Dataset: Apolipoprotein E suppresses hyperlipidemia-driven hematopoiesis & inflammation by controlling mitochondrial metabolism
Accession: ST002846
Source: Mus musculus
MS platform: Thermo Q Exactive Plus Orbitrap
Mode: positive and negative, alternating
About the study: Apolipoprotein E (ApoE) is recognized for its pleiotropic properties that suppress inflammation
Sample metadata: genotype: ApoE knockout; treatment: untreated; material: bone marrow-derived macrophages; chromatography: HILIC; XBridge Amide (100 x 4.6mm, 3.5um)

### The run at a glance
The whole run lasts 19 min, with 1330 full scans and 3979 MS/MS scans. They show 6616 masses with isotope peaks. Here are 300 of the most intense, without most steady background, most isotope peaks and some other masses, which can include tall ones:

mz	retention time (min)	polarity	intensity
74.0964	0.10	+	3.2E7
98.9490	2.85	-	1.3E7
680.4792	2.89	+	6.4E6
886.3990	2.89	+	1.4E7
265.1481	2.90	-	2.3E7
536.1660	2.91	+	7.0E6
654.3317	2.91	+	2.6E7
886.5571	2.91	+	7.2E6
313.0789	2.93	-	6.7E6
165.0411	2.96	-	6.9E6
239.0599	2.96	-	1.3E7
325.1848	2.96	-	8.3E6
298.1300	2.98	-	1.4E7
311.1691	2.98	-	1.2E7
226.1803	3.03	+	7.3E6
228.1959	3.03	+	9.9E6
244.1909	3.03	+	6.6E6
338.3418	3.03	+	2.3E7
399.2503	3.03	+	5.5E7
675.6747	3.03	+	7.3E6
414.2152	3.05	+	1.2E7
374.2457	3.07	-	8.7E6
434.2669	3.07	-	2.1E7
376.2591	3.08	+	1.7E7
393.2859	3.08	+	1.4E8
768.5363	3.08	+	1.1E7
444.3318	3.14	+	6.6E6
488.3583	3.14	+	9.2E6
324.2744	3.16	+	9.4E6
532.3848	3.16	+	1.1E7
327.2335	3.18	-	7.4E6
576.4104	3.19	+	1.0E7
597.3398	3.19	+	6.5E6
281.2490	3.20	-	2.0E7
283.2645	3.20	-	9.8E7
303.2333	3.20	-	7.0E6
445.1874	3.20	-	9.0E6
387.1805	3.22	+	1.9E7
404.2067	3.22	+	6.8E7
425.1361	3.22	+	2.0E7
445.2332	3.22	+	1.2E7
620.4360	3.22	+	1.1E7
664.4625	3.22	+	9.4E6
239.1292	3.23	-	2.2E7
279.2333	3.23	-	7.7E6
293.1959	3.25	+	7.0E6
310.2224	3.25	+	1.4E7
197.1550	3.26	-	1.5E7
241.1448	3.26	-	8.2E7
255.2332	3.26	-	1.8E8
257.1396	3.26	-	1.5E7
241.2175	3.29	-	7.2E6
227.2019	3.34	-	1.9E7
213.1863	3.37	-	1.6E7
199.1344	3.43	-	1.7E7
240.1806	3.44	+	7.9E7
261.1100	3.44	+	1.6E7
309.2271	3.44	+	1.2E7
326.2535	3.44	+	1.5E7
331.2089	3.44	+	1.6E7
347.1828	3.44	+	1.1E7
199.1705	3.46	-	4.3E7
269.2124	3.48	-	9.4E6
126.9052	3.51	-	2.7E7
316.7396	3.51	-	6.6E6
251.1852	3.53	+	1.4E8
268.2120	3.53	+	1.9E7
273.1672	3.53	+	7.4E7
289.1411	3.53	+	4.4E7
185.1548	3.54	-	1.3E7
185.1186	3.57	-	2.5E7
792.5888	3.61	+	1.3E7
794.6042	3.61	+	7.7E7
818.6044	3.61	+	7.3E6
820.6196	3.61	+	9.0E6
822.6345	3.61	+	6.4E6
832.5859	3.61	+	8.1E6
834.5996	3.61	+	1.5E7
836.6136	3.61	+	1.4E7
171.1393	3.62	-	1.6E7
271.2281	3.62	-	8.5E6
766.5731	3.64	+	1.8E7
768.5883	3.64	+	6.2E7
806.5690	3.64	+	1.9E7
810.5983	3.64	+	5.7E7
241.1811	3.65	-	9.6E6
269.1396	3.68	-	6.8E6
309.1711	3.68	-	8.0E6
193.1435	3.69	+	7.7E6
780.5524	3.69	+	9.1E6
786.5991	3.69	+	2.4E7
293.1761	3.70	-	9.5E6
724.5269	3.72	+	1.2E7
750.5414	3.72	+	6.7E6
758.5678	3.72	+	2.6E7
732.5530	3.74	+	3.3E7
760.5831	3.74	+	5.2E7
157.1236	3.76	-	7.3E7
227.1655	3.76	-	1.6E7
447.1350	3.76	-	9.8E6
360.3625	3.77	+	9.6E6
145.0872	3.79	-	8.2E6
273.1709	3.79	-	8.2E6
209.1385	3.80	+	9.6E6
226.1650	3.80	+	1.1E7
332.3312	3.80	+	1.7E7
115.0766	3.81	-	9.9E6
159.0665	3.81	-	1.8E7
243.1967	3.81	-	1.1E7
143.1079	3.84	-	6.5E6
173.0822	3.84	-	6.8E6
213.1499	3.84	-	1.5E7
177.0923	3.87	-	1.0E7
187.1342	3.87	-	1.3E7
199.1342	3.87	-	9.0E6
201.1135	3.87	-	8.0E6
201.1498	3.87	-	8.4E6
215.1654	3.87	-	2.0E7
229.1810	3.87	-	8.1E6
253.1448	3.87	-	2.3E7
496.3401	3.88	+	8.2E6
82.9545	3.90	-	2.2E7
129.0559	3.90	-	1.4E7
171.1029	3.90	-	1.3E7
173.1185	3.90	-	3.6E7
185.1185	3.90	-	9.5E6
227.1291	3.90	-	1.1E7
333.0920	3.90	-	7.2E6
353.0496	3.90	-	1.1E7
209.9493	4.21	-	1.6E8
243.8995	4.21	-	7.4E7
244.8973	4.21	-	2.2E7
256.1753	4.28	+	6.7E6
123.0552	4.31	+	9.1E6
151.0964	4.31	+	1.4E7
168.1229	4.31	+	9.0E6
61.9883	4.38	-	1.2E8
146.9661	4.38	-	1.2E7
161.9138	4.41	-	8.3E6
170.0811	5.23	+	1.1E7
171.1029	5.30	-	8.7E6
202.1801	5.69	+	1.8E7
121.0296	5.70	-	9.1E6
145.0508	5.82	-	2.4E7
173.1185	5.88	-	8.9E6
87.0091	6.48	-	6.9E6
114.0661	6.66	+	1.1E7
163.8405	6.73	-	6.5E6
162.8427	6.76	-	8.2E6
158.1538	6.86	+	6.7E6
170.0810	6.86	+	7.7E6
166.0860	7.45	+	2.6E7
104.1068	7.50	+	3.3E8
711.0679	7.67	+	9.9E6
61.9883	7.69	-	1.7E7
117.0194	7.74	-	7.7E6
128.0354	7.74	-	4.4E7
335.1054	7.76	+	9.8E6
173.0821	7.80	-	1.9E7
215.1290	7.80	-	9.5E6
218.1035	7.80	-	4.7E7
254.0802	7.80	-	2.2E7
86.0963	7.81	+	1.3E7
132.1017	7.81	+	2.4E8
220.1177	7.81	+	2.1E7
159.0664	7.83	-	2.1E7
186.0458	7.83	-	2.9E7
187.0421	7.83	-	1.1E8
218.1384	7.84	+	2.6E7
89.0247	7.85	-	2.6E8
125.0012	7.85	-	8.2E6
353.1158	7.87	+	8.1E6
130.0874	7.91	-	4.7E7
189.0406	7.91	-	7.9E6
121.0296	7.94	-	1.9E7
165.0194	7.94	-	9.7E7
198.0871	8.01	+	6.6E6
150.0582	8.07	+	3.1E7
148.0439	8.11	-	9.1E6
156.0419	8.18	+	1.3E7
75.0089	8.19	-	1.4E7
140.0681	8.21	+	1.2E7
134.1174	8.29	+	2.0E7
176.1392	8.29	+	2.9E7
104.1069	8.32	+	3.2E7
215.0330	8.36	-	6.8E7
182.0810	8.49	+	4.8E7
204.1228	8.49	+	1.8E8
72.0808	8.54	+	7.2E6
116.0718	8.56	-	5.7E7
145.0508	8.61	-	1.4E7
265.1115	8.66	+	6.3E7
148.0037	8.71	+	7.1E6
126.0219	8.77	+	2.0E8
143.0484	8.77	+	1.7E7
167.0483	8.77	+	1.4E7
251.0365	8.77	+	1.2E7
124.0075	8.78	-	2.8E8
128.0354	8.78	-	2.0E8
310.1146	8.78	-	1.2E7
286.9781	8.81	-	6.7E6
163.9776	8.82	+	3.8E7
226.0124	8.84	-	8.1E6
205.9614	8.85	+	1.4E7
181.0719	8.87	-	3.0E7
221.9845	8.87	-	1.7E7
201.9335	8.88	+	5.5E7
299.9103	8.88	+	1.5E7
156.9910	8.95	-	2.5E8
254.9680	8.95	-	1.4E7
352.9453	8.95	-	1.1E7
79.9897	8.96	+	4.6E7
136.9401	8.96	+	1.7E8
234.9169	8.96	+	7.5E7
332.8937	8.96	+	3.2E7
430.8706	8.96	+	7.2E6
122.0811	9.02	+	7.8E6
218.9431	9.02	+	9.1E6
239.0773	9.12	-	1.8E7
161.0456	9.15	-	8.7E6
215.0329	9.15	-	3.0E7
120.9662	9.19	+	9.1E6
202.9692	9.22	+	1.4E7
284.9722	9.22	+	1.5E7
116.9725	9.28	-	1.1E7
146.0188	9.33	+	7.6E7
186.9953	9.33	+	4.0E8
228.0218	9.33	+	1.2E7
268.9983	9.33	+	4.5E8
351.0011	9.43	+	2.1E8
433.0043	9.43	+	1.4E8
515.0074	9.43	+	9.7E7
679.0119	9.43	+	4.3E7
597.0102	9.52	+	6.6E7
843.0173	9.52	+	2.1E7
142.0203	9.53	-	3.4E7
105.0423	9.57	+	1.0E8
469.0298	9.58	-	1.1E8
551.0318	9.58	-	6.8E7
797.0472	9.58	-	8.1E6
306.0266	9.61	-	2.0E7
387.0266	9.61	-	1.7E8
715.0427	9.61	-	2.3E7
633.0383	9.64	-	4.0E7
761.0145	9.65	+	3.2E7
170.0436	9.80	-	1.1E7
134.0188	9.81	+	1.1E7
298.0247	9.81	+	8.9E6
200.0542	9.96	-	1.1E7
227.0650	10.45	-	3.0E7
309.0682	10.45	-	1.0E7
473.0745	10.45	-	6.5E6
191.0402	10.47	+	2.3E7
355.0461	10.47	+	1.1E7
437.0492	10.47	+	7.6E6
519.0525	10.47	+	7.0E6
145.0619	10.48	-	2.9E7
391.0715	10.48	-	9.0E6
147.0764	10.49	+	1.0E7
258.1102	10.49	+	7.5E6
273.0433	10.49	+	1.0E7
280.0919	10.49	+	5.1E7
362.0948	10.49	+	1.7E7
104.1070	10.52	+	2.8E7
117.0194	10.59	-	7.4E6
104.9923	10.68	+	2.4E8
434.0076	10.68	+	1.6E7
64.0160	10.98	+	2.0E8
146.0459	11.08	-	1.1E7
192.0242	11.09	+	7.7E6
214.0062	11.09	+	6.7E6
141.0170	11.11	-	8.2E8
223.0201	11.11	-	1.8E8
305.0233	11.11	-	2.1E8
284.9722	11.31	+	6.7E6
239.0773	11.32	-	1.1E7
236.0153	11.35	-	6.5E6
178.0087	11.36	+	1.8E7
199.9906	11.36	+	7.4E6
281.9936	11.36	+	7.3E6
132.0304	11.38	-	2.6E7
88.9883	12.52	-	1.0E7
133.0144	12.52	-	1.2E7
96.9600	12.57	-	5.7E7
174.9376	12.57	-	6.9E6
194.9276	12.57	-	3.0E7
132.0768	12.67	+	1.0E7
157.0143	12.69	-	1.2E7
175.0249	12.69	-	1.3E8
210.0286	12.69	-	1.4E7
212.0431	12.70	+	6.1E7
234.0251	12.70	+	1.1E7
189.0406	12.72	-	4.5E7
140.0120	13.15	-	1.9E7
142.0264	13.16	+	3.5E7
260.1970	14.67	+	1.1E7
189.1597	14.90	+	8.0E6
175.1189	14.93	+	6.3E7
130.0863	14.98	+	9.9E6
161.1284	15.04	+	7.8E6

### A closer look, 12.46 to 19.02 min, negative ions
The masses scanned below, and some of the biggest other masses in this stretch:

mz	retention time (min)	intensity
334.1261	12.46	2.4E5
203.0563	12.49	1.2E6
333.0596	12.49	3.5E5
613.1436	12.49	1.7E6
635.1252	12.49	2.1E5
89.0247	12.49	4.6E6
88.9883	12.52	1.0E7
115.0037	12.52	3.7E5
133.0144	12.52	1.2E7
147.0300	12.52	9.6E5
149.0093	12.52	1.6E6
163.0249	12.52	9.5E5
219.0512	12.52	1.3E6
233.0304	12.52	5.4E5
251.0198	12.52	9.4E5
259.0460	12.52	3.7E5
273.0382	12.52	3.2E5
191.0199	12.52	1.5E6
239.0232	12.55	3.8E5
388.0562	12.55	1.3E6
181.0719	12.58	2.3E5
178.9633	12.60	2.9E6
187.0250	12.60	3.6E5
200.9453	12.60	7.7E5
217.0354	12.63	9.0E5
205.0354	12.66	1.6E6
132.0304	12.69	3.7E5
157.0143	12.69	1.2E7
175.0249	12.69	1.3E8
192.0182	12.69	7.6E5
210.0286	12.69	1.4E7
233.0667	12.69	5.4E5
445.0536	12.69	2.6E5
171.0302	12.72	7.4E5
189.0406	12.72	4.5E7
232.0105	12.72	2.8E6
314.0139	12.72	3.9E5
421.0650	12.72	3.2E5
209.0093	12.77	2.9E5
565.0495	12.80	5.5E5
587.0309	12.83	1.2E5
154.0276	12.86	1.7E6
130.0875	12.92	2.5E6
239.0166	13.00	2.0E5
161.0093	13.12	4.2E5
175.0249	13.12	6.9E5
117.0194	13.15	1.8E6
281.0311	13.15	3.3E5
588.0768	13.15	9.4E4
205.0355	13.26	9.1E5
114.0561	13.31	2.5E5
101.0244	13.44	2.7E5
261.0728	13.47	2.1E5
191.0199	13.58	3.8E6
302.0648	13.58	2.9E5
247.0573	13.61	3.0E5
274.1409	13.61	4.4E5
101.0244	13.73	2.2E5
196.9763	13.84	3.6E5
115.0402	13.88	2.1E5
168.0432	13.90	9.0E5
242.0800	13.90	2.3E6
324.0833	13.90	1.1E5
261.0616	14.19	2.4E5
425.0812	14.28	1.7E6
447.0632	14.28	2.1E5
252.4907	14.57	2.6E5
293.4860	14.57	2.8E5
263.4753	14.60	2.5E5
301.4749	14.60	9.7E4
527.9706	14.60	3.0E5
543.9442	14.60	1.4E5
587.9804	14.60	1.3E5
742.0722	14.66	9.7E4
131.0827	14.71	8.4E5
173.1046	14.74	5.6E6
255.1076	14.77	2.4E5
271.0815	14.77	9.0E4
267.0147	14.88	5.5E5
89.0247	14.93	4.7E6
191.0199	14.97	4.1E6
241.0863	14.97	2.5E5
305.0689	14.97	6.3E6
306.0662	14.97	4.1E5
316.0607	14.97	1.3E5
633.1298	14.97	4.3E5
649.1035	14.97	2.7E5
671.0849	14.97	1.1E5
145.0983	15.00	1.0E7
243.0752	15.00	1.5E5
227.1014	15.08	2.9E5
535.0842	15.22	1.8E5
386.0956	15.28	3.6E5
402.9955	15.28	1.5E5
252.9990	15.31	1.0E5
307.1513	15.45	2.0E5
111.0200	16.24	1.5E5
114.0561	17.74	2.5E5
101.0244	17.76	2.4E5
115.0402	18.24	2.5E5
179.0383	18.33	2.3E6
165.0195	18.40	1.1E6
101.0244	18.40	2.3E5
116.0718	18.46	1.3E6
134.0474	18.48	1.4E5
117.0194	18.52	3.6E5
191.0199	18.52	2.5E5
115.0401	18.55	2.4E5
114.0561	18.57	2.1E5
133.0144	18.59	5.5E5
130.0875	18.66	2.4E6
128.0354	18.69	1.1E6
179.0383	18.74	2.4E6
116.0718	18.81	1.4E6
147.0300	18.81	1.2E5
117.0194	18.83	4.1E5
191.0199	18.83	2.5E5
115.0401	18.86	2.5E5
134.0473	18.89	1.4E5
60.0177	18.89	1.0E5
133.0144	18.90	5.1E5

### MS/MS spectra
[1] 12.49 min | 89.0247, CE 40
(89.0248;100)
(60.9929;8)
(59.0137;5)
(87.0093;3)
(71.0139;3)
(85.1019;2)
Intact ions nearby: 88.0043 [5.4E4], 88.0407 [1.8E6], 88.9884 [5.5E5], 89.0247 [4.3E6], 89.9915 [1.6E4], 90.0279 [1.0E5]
Ion C3H5O3-, likely [M-H]- of C3H6O3; structure open. Confidence 0.98.
Annotated peaks: m/z 59.0137 C2H3O2- loss of CH2O; m/z 60.9929 CHO3- loss of C2H4; m/z 71.0139 C3H3O2- loss of H2O; m/z 89.0248 precursor
Ranked candidates for C3H6O3 [M-H]-: Dihydroxyacetone, O=C(CO)CO: 0.34; Glyceraldehyde, O=CC(O)CO: 0.09; 2-hydroperoxypropanal, CC(C=O)OO: 0.06; none of these: 0.51

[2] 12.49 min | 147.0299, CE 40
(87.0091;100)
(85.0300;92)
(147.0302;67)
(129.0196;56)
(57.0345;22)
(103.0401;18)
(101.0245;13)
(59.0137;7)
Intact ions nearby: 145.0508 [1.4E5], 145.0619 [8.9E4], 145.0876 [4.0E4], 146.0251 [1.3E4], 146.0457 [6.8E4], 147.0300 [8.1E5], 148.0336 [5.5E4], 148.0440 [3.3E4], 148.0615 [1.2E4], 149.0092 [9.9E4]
Neutral formula C5H8O5 ([M-H]-); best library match Citramalic acid, SMILES CC(O)(CC(=O)O)C(=O)O. Belongs to Fatty Acyls.
Annotated peaks: m/z 57.0345 C3H5O- loss of C2H2O4; m/z 59.0137 C2H3O2- acetate or sugar cross-ring ion; m/z 85.0300 C4H5O2- loss of CH2O3; m/z 87.0091 C3H3O3- loss of C2H4O2; m/z 101.0245 C4H5O3- loss of CH2O2; m/z 103.0401 C4H7O3- loss of CO2; m/z 129.0196 C5H5O4- loss of H2O; m/z 147.0302 precursor

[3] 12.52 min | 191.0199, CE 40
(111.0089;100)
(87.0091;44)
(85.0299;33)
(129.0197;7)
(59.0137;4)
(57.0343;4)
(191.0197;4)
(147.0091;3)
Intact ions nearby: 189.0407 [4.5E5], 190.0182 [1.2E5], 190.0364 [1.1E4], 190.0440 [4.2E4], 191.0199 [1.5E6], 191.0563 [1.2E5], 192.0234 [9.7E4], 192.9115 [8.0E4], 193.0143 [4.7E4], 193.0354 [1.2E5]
[M-H]- of Citric acid (C6H8O7); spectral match. O=C(O)CC(O)(CC(=O)O)C(=O)O. Belongs to Organic acids and derivatives > Carboxylic acids and derivatives.
Annotated peaks: m/z 57.0343 C3H5O- loss of C3H2O6; m/z 59.0137 C2H3O2- acetate or sugar cross-ring ion; m/z 85.0299 C4H5O2- loss of C2H2O5; m/z 87.0091 C3H3O3- loss of C3H4O4; m/z 111.0089 C5H3O3- loss of CH4O4; m/z 129.0197 C5H5O4- loss of CH2O3; m/z 191.0197 precursor

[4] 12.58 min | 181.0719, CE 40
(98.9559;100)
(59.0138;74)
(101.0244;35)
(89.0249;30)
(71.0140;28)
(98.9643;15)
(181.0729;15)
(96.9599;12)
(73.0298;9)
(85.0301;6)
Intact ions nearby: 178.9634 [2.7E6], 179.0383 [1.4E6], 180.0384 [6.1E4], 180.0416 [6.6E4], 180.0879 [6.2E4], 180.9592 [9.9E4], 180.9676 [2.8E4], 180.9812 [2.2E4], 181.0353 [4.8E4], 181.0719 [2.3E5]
The ion is C6H13O6-. Confidence 1.00. Class: Organooxygen compounds.
Annotated peaks: m/z 59.0138 C2H3O2- loss of C4H10O4; m/z 71.0140 C3H3O2-; m/z 73.0298 C3H5O2- loss of C3H8O4; m/z 85.0301 C4H5O2-; m/z 89.0249 C3H5O3- loss of C3H8O3; m/z 101.0244 C4H5O3-; m/z 181.0729 precursor

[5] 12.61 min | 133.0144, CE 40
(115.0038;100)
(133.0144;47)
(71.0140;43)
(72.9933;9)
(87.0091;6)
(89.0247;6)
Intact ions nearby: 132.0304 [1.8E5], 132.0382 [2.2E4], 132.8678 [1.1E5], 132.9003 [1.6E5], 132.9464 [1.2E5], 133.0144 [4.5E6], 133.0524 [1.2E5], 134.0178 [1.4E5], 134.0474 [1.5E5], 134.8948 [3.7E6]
Level 2: Malic acid | C4H6O5 | [M-H]- | O=C(O)CC(O)C(=O)O. Class: Hydroxy acids and derivatives.
Annotated peaks: m/z 71.0140 C3H3O2- loss of CH2O3; m/z 72.9933 C2HO3- loss of C2H4O2; m/z 87.0091 C3H3O3- loss of CH2O2; m/z 89.0247 C3H5O3- loss of CO2; m/z 115.0038 C4H3O4- loss of H2O; m/z 133.0144 precursor

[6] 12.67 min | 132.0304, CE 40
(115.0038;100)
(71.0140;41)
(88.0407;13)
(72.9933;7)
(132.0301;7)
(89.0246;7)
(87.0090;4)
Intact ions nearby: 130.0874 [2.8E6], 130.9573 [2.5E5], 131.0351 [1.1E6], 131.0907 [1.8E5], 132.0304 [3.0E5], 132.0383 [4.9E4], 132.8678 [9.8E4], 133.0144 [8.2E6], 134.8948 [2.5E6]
[M-H]- of C4H7NO4: Aspartic acid, NC(CC(=O)O)C(=O)O. Confidence 0.95. Class: Carboxylic acids and derivatives.
Annotated peaks: m/z 71.0140 C3H3O2- loss of CH3NO2; m/z 72.9933 C2HO3- loss of C2H5NO; m/z 87.0090 C3H3O3- loss of CH3NO; m/z 88.0407 C3H6NO2- loss of CO2; m/z 89.0246 C3H5O3- loss of HNCO; m/z 115.0038 C4H3O4- loss of NH3; m/z 132.0301 precursor
Ranked candidates for C4H7NO4 [M-H]-: Aspartic acid, NC(CC(=O)O)C(=O)O: 0.95; none of these: 0.05

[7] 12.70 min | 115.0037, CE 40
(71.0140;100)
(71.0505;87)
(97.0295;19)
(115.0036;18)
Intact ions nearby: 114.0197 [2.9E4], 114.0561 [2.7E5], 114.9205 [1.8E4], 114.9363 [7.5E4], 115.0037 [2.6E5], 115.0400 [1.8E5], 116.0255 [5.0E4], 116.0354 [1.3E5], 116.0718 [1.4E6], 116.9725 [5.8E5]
Ion C4H3O4-, likely [M-H]- of C4H4O4; structure open. The spectrum may be mixed.

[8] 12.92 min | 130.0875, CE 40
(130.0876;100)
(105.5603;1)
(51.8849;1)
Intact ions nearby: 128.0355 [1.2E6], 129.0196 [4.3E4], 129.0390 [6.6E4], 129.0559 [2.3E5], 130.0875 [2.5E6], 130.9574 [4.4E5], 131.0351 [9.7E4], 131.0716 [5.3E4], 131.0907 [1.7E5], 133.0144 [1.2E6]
The ion is C6H12NO2-. This scan alone may not settle the call.

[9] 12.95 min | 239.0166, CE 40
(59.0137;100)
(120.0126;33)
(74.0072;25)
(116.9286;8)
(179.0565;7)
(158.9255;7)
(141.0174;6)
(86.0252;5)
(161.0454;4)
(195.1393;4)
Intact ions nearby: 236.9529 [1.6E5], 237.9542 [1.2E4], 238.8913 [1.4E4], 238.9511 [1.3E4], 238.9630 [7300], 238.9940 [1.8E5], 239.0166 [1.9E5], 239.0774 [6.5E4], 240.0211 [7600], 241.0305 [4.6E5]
[M-H]- of C6H12N2O4S2; best candidate, uncertain: Cystine, NC(CSSCC(N)C(=O)O)C(=O)O. Confidence 0.60. Class: Carboxylic acids and derivatives. The spectrum may be mixed.
Annotated peaks: m/z 59.0137 C2H3O2- loss of C4H8N2O2S2; m/z 74.0072 C2H4NS- loss of C4H7NO4S; m/z 86.0252 C3H4NO2- loss of C3H7NO2S2; m/z 120.0126 C3H6NO2S- loss of C3H5NO2S
Ranked candidates for C6H12N2O4S2 [M-H]-: Cystine, NC(CSSCC(N)C(=O)O)C(=O)O: 0.60; NC(CSSCC(N)C(=O)O)OC=O: 0.04; none of these: 0.36

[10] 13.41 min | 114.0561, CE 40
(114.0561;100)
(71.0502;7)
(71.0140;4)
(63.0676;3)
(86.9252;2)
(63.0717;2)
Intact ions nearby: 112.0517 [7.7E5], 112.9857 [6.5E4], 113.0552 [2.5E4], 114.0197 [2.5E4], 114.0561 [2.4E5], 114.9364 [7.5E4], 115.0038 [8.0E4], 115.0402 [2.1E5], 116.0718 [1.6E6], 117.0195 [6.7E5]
Ion C5H8NO2-, likely [M-H]- of C5H9NO2; structure open. Confidence 0.72.
Annotated peaks: m/z 71.0140 C3H3O2- loss of C2H5N; m/z 71.0502 C4H7O- loss of HNCO; m/z 114.0561 precursor

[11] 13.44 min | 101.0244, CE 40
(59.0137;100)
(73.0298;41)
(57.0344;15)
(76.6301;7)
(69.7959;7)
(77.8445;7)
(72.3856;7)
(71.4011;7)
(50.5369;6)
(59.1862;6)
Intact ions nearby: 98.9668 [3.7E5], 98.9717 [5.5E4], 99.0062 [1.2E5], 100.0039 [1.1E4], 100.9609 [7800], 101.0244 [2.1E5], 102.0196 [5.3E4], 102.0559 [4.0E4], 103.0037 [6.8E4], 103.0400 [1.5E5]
The ion is C4H5O3-. Confidence 1.00.
Annotated peaks: m/z 57.0344 C3H5O- loss of CO2; m/z 59.0137 C2H3O2- loss of C2H2O; m/z 73.0298 C3H5O2- loss of CO

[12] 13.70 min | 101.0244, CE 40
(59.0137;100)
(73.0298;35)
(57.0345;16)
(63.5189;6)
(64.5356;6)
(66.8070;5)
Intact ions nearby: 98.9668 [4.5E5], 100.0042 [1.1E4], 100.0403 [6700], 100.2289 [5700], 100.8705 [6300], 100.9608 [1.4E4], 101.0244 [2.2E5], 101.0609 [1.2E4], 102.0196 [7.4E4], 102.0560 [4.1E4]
The ion is C4H5O3-. Confidence 1.00.
Annotated peaks: m/z 57.0345 C3H5O- loss of CO2; m/z 59.0137 C2H3O2- loss of C2H2O; m/z 73.0298 C3H5O2- loss of CO

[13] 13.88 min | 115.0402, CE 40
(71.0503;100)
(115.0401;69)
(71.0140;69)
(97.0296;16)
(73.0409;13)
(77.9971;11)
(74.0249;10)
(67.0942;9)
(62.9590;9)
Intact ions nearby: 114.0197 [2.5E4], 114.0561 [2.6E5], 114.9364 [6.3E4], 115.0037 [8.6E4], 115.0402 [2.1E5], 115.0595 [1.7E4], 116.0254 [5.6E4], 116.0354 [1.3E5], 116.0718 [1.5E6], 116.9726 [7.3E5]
Neutral losses: H2O to 97.0296, CO2 to 71.0503. Formula candidates: C5H7O3- 0.94. Under C5H7O3-: assigned ions: 97.0296 C5H5O2-, 71.0503 C4H7O-, 71.0140 C3H3O2-. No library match.

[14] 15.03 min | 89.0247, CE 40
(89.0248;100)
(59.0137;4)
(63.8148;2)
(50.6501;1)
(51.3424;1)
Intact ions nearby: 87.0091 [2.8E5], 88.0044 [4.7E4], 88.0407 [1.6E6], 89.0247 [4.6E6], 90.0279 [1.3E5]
The ion is C3H5O3-. This scan alone may not settle the call.

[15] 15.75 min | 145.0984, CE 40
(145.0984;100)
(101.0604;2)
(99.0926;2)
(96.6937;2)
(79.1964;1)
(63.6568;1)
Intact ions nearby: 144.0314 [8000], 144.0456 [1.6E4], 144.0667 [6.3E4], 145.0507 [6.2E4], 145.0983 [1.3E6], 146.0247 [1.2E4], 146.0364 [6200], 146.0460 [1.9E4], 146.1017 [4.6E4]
The ion is C6H13N2O2-.

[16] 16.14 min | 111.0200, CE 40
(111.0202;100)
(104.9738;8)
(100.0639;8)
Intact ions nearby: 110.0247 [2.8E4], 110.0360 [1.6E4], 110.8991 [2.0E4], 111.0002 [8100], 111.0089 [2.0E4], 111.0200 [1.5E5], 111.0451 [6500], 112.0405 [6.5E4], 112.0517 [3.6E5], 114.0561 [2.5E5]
The ion is C4H3N2O2-. This scan alone may not settle the call.

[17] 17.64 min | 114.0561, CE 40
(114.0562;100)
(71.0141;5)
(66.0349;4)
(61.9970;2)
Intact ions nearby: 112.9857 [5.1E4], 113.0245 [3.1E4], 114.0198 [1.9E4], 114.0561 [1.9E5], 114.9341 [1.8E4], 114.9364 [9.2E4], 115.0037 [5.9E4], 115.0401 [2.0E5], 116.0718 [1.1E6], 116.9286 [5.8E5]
Ion C5H8NO2-, likely [M-H]- of C5H9NO2; structure open. Confidence 0.80.
Annotated peaks: m/z 66.0349 C4H4N- loss of CH4O2; m/z 71.0141 C3H3O2- loss of C2H5N; m/z 114.0562 precursor

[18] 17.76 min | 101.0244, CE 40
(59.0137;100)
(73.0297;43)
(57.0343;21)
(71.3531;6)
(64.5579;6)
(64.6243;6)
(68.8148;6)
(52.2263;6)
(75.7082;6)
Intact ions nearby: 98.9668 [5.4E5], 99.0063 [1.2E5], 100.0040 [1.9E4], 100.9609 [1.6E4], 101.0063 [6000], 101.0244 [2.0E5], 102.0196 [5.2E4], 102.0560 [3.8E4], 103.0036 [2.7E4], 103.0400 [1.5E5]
The ion is C4H5O3-. Confidence 1.00.
Annotated peaks: m/z 57.0343 C3H5O- loss of CO2; m/z 59.0137 C2H3O2- loss of C2H2O; m/z 73.0297 C3H5O2- loss of CO

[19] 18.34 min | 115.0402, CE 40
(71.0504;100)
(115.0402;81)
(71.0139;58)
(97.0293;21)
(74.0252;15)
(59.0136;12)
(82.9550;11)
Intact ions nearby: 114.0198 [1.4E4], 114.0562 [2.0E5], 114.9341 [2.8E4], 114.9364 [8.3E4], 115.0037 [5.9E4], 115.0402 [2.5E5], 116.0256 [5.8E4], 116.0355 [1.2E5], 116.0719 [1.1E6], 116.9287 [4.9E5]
The ion is C5H7O3-. Confidence 1.00.
Annotated peaks: m/z 59.0136 C2H3O2- loss of C3H4O; m/z 71.0139 C3H3O2- loss of C2H4O; m/z 71.0504 C4H7O- loss of CO2; m/z 97.0293 C5H5O2- loss of H2O; m/z 115.0402 precursor

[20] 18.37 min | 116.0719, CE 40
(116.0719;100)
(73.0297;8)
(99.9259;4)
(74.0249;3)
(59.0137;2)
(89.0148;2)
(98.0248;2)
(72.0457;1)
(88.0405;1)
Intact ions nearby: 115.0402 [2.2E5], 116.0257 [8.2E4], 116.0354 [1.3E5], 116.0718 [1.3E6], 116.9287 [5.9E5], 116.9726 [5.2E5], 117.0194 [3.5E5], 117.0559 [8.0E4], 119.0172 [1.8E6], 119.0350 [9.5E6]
The ion is C5H10NO2-. Confidence 1.00. Class: Carboxylic acids and derivatives.
Annotated peaks: m/z 59.0137 C2H3O2- loss of C3H7N; m/z 72.0457 C3H6NO- loss of C2H4O; m/z 73.0297 C3H5O2- loss of C2H5N; m/z 74.0249 C2H4NO2- loss of C3H6; m/z 88.0405 C3H6NO2- loss of C2H4; m/z 116.0719 precursor

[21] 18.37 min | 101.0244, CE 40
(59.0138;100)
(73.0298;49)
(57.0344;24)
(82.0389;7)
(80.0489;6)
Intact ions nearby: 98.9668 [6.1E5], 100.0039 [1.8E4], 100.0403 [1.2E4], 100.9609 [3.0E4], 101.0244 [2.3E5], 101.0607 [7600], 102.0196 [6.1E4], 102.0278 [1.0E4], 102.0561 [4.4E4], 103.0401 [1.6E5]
The ion is C4H5O3-. Confidence 1.00.
Annotated peaks: m/z 57.0344 C3H5O- loss of CO2; m/z 59.0138 C2H3O2- loss of C2H2O; m/z 73.0298 C3H5O2- loss of CO

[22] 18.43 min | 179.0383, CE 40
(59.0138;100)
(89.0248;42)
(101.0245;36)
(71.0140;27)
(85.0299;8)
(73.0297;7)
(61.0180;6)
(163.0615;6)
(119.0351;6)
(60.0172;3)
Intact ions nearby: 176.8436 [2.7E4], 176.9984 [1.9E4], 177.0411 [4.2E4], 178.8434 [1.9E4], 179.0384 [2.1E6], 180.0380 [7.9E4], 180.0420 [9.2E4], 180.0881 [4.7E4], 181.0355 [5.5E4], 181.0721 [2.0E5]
Ion C6H11O4S-, likely [M-H]- of C6H12O4S; structure open. Confidence 0.86. Class: Organooxygen compounds.
Annotated peaks: m/z 59.0138 C2H3O2- loss of C4H8O2S; m/z 71.0140 C3H3O2- loss of C3H8O2S; m/z 73.0297 C3H5O2- loss of C3H6O2S; m/z 85.0299 C4H5O2- loss of C2H6O2S; m/z 89.0248 C3H5O3- loss of C3H6OS; m/z 101.0245 C4H5O3- loss of C2H6OS; m/z 119.0351 C4H7O4- loss of C2H4S
Ranked candidates for C6H12O4S [M-H]-: S5-methyl-5-thio-ribose, CSCC1OC(O)C(O)C1O: 0.22; 2-(hydroxymethyl)-5-methylsulfanyloxolane-3,4-diol, CSC1OC(CO)C(O)C1O: 0.12; 2-(hydroxymethyl)-5-sulfanyloxane-3,4-diol, OCC1OCC(S)C(O)C1O: 0.03; 2-(sulfanylmethyl)oxane-3,4,5-triol, OC1COC(CS)C(O)C1O (in silico): 0.03; none of these: 0.60

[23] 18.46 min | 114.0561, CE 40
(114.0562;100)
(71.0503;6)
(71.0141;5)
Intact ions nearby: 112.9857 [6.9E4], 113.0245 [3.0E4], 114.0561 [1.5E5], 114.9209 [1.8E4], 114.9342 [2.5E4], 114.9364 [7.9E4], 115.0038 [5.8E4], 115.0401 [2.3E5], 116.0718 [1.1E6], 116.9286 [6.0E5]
Ion C5H8NO2-, likely [M-H]- of C5H9NO2; structure open. Confidence 0.93.
Annotated peaks: m/z 71.0141 C3H3O2- loss of C2H5N; m/z 71.0503 C4H7O- loss of HNCO; m/z 114.0562 precursor

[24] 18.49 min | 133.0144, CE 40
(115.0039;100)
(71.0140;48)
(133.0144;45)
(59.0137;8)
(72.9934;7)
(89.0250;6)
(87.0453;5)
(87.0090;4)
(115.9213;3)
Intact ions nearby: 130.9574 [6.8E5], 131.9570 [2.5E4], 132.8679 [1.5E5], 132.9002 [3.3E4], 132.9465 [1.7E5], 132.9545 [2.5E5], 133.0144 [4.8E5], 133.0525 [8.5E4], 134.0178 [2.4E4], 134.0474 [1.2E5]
Level 2: Malic acid | C4H6O5 | [M-H]- | O=C(O)CC(O)C(=O)O. Compound class: Organic acids and derivatives > Hydroxy acids and derivatives.
Annotated peaks: m/z 71.0140 C3H3O2- loss of CH2O3; m/z 72.9934 C2HO3- loss of C2H4O2; m/z 87.0090 C3H3O3- loss of CH2O2; m/z 89.0250 C3H5O3- loss of CO2; m/z 115.0039 C4H3O4- loss of H2O; m/z 133.0144 precursor

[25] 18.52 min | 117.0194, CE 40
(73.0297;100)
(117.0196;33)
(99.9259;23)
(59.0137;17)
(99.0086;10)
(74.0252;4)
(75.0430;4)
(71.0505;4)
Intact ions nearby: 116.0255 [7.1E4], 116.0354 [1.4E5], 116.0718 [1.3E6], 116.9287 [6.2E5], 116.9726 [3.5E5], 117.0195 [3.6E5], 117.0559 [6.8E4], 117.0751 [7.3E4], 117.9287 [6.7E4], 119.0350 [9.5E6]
The ion is C4H5O4-. Confidence 1.00.
Annotated peaks: m/z 59.0137 C2H3O2- loss of C2H2O2; m/z 73.0297 C3H5O2- loss of CO2; m/z 99.0086 C4H3O3- loss of H2O; m/z 117.0196 precursor

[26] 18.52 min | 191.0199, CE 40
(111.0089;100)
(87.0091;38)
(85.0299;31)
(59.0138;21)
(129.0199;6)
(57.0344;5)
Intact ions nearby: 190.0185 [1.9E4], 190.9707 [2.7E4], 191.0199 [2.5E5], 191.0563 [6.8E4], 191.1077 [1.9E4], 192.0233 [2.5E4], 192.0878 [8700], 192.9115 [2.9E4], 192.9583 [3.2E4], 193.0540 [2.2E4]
[M-H]- of Citric acid (C6H8O7); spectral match. O=C(O)CC(O)(CC(=O)O)C(=O)O. (Organic acids and derivatives / Carboxylic acids and derivatives).
Annotated peaks: m/z 57.0344 C3H5O- loss of C3H2O6; m/z 59.0138 C2H3O2- acetate or sugar cross-ring ion; m/z 85.0299 C4H5O2- loss of C2H2O5; m/z 87.0091 C3H3O3- loss of C3H4O4; m/z 111.0089 C5H3O3- loss of CH4O4; m/z 129.0199 C5H5O4- loss of CH2O3

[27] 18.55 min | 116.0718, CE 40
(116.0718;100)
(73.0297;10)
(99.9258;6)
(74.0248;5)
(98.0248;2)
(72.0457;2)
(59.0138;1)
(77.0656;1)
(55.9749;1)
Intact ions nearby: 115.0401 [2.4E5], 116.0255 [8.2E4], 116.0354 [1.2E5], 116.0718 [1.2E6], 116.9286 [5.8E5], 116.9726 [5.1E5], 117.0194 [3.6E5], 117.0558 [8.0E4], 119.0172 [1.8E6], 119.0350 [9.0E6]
The ion is C5H10NO2-. Confidence 1.00. Class: Carboxylic acids and derivatives.
Annotated peaks: m/z 59.0138 C2H3O2- loss of C3H7N; m/z 72.0457 C3H6NO- loss of C2H4O; m/z 73.0297 C3H5O2- loss of C2H5N; m/z 74.0248 C2H4NO2- loss of C3H6; m/z 116.0718 precursor

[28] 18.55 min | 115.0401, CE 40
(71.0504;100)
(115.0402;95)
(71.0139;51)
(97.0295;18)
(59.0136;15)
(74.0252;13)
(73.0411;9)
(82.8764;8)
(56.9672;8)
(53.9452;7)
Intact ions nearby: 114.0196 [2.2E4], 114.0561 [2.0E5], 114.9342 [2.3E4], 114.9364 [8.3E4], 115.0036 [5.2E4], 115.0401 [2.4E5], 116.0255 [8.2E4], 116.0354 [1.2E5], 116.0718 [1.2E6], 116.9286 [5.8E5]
The ion is C5H7O3-. Confidence 1.00.
Annotated peaks: m/z 59.0136 C2H3O2- loss of C3H4O; m/z 71.0139 C3H3O2- loss of C2H4O; m/z 71.0504 C4H7O- loss of CO2; m/z 97.0295 C5H5O2- loss of H2O; m/z 115.0402 precursor

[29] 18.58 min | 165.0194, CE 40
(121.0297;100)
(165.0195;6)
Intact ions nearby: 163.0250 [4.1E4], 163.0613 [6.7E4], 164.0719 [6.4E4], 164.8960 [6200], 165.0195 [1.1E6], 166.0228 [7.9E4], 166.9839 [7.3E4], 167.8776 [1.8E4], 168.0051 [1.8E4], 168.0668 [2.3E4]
Ion C8H5O4-, likely [M-H]- of C8H6O4; structure open. Confidence 0.99.
Annotated peaks: m/z 121.0297 C7H5O2- loss of CO2; m/z 165.0195 precursor
Ranked candidates for C8H6O4 [M-H]-: Terephthalic acid, O=C(O)c1ccc(C(=O)O)cc1: 0.41; none of these: 0.59

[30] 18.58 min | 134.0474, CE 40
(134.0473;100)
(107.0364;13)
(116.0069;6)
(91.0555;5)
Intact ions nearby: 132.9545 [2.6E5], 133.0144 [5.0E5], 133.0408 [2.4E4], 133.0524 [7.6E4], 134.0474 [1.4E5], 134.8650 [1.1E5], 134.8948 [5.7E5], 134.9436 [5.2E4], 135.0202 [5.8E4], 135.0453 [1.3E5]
The ion is C5H4N5-. Confidence 1.00.
Annotated peaks: m/z 107.0364 C4H3N4- loss of HCN; m/z 134.0473 precursor

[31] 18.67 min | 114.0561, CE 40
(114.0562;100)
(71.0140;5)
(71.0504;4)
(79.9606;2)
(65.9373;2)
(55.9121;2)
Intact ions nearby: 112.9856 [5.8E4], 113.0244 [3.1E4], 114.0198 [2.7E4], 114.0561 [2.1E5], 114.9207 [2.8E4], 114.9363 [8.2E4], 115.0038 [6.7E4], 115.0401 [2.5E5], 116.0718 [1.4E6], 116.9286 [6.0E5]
Ion C5H8NO2-, likely [M-H]- of C5H9NO2; structure open. Confidence 0.75.
Annotated peaks: m/z 71.0140 C3H3O2- loss of C2H5N; m/z 71.0504 C4H7O- loss of HNCO; m/z 114.0562 precursor

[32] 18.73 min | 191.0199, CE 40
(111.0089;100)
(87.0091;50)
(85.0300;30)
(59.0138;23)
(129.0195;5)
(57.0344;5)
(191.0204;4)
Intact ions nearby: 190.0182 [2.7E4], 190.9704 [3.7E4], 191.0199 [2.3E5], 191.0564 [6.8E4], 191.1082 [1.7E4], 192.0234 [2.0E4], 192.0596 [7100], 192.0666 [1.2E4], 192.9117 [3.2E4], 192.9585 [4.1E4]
C6H8O7, seen as [M-H]-. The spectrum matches Citric acid, O=C(O)CC(O)(CC(=O)O)C(=O)O (MSI level 2). Class: Organic acids and derivatives / Carboxylic acids and derivatives.
Annotated peaks: m/z 57.0344 C3H5O- loss of C3H2O6; m/z 59.0138 C2H3O2- acetate or sugar cross-ring ion; m/z 85.0300 C4H5O2- loss of C2H2O5; m/z 87.0091 C3H3O3- loss of C3H4O4; m/z 111.0089 C5H3O3- loss of CH4O4; m/z 129.0195 C5H5O4- loss of CH2O3; m/z 191.0204 precursor

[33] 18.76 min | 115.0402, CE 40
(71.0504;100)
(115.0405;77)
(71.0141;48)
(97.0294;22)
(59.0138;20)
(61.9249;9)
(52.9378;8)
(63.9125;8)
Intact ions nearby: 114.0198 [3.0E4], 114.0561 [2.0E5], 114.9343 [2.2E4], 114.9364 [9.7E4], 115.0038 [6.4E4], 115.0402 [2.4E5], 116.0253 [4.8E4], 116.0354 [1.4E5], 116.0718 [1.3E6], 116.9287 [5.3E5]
The ion is C5H7O3-. Confidence 1.00.
Annotated peaks: m/z 59.0138 C2H3O2- loss of C3H4O; m/z 71.0141 C3H3O2- loss of C2H4O; m/z 71.0504 C4H7O- loss of CO2; m/z 97.0294 C5H5O2- loss of H2O; m/z 115.0405 precursor

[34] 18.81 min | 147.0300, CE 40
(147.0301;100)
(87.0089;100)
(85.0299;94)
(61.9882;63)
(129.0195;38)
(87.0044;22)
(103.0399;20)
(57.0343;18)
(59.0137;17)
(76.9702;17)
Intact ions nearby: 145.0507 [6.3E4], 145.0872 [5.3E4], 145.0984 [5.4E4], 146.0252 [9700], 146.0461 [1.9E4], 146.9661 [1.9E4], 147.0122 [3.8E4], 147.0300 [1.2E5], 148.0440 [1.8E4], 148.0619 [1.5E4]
The ion is C5H7O5-. Confidence 1.00.
Annotated peaks: m/z 57.0343 C3H5O- loss of C2H2O4; m/z 59.0137 C2H3O2- loss of C3H4O3; m/z 85.0299 C4H5O2- loss of CH2O3; m/z 87.0089 C3H3O3- loss of C2H4O2; m/z 103.0399 C4H7O3- loss of CO2; m/z 129.0195 C5H5O4- loss of H2O; m/z 147.0301 precursor

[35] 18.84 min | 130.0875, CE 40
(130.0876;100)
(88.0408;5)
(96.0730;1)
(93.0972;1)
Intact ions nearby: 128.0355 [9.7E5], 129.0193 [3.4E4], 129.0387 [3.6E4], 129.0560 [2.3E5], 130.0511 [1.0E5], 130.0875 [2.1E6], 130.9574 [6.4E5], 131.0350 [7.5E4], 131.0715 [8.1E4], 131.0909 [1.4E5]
The ion is C6H12NO2-. Confidence 0.98.
Annotated peaks: m/z 88.0408 C3H6NO2- loss of C3H6; m/z 130.0876 precursor

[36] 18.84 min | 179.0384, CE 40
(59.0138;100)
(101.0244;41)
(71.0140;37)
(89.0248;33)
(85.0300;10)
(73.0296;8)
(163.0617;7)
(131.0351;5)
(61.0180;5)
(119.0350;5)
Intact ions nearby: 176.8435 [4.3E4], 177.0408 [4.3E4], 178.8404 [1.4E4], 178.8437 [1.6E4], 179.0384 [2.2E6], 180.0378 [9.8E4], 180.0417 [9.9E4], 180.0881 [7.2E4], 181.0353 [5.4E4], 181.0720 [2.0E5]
Ion C6H11O4S-, likely [M-H]- of C6H12O4S; structure open. Confidence 0.86. Class: Organooxygen compounds.
Annotated peaks: m/z 59.0138 C2H3O2- loss of C4H8O2S; m/z 71.0140 C3H3O2- loss of C3H8O2S; m/z 73.0296 C3H5O2- loss of C3H6O2S; m/z 85.0300 C4H5O2- loss of C2H6O2S; m/z 89.0248 C3H5O3- loss of C3H6OS; m/z 101.0244 C4H5O3- loss of C2H6OS; m/z 119.0350 C4H7O4- loss of C2H4S; m/z 131.0351 C5H7O4- loss of CH4S
Ranked candidates for C6H12O4S [M-H]-: S5-methyl-5-thio-ribose, CSCC1OC(O)C(O)C1O: 0.22; 2-(hydroxymethyl)-5-methylsulfanyloxolane-3,4-diol, CSC1OC(CO)C(O)C1O: 0.12; 2-(hydroxymethyl)-5-sulfanyloxane-3,4-diol, OCC1OCC(S)C(O)C1O: 0.03; 2-(sulfanylmethyl)oxane-3,4,5-triol, OC1COC(CS)C(O)C1O (in silico): 0.03; none of these: 0.60

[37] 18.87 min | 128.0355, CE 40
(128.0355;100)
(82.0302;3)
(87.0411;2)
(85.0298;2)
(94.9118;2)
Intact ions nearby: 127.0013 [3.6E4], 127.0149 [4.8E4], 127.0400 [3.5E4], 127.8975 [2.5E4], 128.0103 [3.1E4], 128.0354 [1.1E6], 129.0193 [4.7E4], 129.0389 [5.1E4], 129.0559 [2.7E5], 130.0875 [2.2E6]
The ion is C5H6NO3-. Confidence 1.00.
Annotated peaks: m/z 82.0302 C4H4NO- loss of CH2O2; m/z 85.0298 C4H5O2- loss of HNCO; m/z 128.0355 precursor

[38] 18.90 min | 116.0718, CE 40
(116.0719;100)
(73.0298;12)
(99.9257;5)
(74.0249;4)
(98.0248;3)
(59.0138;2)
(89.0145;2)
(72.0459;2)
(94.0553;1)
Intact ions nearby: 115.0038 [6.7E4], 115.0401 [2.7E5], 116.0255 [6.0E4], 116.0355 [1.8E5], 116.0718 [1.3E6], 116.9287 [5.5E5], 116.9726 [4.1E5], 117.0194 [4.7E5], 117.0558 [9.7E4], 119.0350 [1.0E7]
The ion is C5H10NO2-. Confidence 1.00. Class: Carboxylic acids and derivatives.
Annotated peaks: m/z 59.0138 C2H3O2- loss of C3H7N; m/z 72.0459 C3H6NO- loss of C2H4O; m/z 73.0298 C3H5O2- loss of C2H5N; m/z 74.0249 C2H4NO2- loss of C3H6; m/z 116.0719 precursor

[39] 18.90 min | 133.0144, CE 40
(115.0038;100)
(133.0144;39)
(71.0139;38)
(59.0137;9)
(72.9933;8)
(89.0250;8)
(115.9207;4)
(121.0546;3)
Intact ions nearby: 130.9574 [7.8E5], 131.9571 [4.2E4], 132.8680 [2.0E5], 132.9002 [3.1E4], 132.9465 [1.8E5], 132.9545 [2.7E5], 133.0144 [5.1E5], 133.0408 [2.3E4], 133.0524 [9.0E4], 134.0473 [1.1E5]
The ion is C4H5O5-. This scan alone may not settle the call. Confidence 0.98. The spectrum may be mixed.
Annotated peaks: m/z 59.0137 C2H3O2- loss of C2H2O3; m/z 71.0139 C3H3O2- loss of CH2O3; m/z 72.9933 C2HO3- loss of C2H4O2; m/z 89.0250 C3H5O3- loss of CO2; m/z 115.0038 C4H3O4- loss of H2O; m/z 133.0144 precursor

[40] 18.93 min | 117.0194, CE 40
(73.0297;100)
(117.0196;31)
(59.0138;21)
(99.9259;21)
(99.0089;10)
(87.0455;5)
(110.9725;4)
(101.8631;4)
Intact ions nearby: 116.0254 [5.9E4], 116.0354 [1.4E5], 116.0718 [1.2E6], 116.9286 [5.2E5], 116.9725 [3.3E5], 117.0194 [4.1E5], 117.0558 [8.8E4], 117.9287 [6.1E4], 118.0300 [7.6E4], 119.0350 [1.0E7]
The ion is C4H5O4-. Confidence 1.00.
Annotated peaks: m/z 59.0138 C2H3O2- loss of C2H2O2; m/z 73.0297 C3H5O2- loss of CO2; m/z 99.0089 C4H3O3- loss of H2O; m/z 117.0196 precursor

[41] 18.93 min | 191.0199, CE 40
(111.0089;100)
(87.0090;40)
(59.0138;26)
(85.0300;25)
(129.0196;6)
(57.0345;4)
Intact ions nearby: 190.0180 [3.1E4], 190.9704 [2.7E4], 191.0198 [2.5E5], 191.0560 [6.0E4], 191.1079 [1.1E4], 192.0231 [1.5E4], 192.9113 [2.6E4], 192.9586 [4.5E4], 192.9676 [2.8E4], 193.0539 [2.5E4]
Citric acid, C6H8O7, [M-H]-, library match (level 2). SMILES O=C(O)CC(O)(CC(=O)O)C(=O)O No standard was run, so an isomer is possible. Belongs to Carboxylic acids and derivatives.
Annotated peaks: m/z 57.0345 C3H5O- loss of C3H2O6; m/z 59.0138 C2H3O2- acetate or sugar cross-ring ion; m/z 85.0300 C4H5O2- loss of C2H2O5; m/z 87.0090 C3H3O3- loss of C3H4O4; m/z 111.0089 C5H3O3- loss of CH4O4; m/z 129.0196 C5H5O4- loss of CH2O3

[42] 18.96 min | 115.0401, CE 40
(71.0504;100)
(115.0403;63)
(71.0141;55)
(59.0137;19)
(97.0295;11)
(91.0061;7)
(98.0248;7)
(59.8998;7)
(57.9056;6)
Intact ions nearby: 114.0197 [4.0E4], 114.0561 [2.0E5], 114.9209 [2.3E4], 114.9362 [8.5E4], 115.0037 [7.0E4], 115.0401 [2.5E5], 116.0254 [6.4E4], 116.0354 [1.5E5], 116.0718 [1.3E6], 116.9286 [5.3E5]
The ion is C5H7O3-. Confidence 1.00.
Annotated peaks: m/z 59.0137 C2H3O2- loss of C3H4O; m/z 71.0141 C3H3O2- loss of C2H4O; m/z 71.0504 C4H7O- loss of CO2; m/z 97.0295 C5H5O2- loss of H2O; m/z 115.0403 precursor

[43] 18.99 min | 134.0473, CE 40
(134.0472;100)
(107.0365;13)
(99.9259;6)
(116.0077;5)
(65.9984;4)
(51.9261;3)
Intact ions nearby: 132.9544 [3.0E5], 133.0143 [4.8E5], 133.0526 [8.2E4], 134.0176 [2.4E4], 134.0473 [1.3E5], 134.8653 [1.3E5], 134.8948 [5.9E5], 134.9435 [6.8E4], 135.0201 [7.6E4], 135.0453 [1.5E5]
The ion is C5H4N5-.

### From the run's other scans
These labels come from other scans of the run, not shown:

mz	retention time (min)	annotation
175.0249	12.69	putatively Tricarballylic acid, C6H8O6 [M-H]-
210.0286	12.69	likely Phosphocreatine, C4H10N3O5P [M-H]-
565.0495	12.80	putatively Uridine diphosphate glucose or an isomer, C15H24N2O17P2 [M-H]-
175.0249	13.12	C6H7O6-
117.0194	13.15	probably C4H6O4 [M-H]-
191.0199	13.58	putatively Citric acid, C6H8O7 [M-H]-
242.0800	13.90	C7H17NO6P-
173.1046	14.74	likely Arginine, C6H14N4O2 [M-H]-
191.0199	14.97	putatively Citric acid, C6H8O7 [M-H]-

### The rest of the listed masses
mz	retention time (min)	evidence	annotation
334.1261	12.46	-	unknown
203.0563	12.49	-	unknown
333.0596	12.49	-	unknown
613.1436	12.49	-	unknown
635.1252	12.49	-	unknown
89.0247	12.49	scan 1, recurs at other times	probably C3H6O3 [M-H]- (perhaps background, or a peak's tail)
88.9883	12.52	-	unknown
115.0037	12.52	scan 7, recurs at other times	probably C4H4O4 [M-H]- (the spectrum may be mixed) (perhaps background, or a peak's tail)
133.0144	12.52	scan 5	putatively Malic acid, C4H6O5 [M-H]-
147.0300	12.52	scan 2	putatively Citramalic acid, C5H8O5 [M-H]-
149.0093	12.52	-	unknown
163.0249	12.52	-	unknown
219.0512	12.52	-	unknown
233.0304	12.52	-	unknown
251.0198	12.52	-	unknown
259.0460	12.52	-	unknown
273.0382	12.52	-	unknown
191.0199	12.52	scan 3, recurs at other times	putatively Citric acid, C6H8O7 [M-H]- (perhaps background, or a peak's tail)
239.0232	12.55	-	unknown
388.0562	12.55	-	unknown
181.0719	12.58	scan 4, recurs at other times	C6H13O6- (perhaps background, or a peak's tail)
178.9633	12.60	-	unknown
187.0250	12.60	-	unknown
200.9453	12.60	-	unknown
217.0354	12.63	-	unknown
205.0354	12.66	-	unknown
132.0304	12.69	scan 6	Aspartic acid, C4H7NO4 [M-H]-
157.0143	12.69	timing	probably [M-H-H2O]- of the molecule that gives 175.0249 (putatively Tricarballylic acid)
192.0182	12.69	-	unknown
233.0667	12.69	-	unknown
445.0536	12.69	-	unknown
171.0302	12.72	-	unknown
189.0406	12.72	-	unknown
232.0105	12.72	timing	probably [M+Na-2H]- of the molecule that gives 210.0286 (likely Phosphocreatine)
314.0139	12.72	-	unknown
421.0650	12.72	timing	probably [2M-H]- of the molecule that gives 210.0286 (likely Phosphocreatine)
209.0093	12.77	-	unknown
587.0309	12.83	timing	probably [M+Na-2H]- of the molecule that gives 565.0495 (putatively Uridine diphosphate glucose or an isomer)
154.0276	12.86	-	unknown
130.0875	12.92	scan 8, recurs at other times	probably C6H12NO2- (perhaps background, or a peak's tail)
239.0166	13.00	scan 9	tentatively Cystine, C6H12N2O4S2 [M-H]- (the spectrum may be mixed)
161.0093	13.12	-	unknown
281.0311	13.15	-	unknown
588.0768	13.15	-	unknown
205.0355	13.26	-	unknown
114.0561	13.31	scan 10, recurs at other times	probably C5H9NO2 [M-H]- (perhaps background, or a peak's tail)
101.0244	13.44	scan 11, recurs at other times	C4H5O3- (perhaps background, or a peak's tail)
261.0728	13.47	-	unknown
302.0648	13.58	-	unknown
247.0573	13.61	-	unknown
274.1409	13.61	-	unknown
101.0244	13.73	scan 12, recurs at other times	C4H5O3- (perhaps background, or a peak's tail)
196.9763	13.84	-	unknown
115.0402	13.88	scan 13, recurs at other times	unknown (perhaps background, or a peak's tail)
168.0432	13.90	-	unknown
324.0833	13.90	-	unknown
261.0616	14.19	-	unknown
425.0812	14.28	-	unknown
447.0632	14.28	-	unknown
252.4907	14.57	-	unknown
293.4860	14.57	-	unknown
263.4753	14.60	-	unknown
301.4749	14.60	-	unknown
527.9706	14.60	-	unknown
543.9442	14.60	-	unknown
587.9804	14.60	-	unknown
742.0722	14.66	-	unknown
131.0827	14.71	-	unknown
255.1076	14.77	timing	probably [M-H+CH3COONa]- of the molecule that gives 173.1046 (likely Arginine)
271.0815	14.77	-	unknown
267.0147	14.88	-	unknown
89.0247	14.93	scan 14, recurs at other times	probably C3H5O3- (perhaps background, or a peak's tail)
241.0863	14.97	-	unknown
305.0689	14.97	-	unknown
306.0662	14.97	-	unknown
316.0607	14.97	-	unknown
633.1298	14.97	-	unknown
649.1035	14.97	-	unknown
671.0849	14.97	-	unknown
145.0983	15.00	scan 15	probably C6H13N2O2-
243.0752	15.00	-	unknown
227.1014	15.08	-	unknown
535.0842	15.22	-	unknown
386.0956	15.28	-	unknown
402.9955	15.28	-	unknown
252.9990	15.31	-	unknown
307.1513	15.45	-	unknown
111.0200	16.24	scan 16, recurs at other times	probably C4H3N2O2- (perhaps background, or a peak's tail)
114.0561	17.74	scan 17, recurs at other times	probably C5H9NO2 [M-H]- (perhaps background, or a peak's tail)
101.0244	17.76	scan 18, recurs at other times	C4H5O3- (perhaps background, or a peak's tail)
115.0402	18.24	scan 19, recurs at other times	C5H7O3- (perhaps background, or a peak's tail)
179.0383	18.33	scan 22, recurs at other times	probably C6H12O4S [M-H]- (perhaps background, or a peak's tail)
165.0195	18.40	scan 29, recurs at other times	probably C8H6O4 [M-H]- (perhaps background, or a peak's tail)
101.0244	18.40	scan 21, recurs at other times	C4H5O3- (perhaps background, or a peak's tail)
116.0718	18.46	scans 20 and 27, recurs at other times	C5H10NO2- (perhaps background, or a peak's tail)
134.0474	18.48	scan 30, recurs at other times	C5H4N5- (perhaps background, or a peak's tail)
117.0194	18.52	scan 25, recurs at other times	C4H5O4- (perhaps background, or a peak's tail)
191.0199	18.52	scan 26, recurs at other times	putatively Citric acid, C6H8O7 [M-H]- (perhaps background, or a peak's tail)
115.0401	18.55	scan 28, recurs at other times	C5H7O3- (perhaps background, or a peak's tail)
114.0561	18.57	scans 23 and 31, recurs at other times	probably C5H9NO2 [M-H]- (perhaps background, or a peak's tail)
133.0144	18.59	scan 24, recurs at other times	putatively Malic acid, C4H6O5 [M-H]- (perhaps background, or a peak's tail)
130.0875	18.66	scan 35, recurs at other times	C6H12NO2- (perhaps background, or a peak's tail)
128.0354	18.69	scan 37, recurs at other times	C5H6NO3- (perhaps background, or a peak's tail)
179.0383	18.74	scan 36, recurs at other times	probably C6H12O4S [M-H]- (perhaps background, or a peak's tail)
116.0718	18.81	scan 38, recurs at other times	C5H10NO2- (perhaps background, or a peak's tail)
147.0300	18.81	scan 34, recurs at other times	C5H7O5- (perhaps background, or a peak's tail)
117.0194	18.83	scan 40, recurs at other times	C4H5O4- (perhaps background, or a peak's tail)
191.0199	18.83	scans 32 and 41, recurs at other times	putatively Citric acid, C6H8O7 [M-H]- (perhaps background, or a peak's tail)
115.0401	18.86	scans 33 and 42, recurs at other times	C5H7O3- (perhaps background, or a peak's tail)
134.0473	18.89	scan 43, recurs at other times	probably C5H4N5- (perhaps background, or a peak's tail)
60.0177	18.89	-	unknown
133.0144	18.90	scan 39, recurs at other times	probably C4H5O5- (the spectrum may be mixed) (perhaps background, or a peak's tail)

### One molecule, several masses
- At 12.69 min, 2 masses probably come from one molecule, putatively Tricarballylic acid (C6H8O6): 175.0249 [M-H]- and 157.0143 [M-H-H2O]-.
- At 12.69 min, 3 masses probably come from one molecule, likely Phosphocreatine (C4H10N3O5P): 210.0286 [M-H]-, 232.0105 [M+Na-2H]- and 421.0650 [2M-H]-.
- At 12.80 min, 2 masses probably come from one molecule, putatively Uridine diphosphate glucose or an isomer (C15H24N2O17P2): 565.0495 [M-H]- and 587.0309 [M+Na-2H]-.
- At 14.74 min, 2 masses probably come from one molecule, likely Arginine (C6H14N4O2): 173.1046 [M-H]- and 255.1076 [M-H+CH3COONa]-.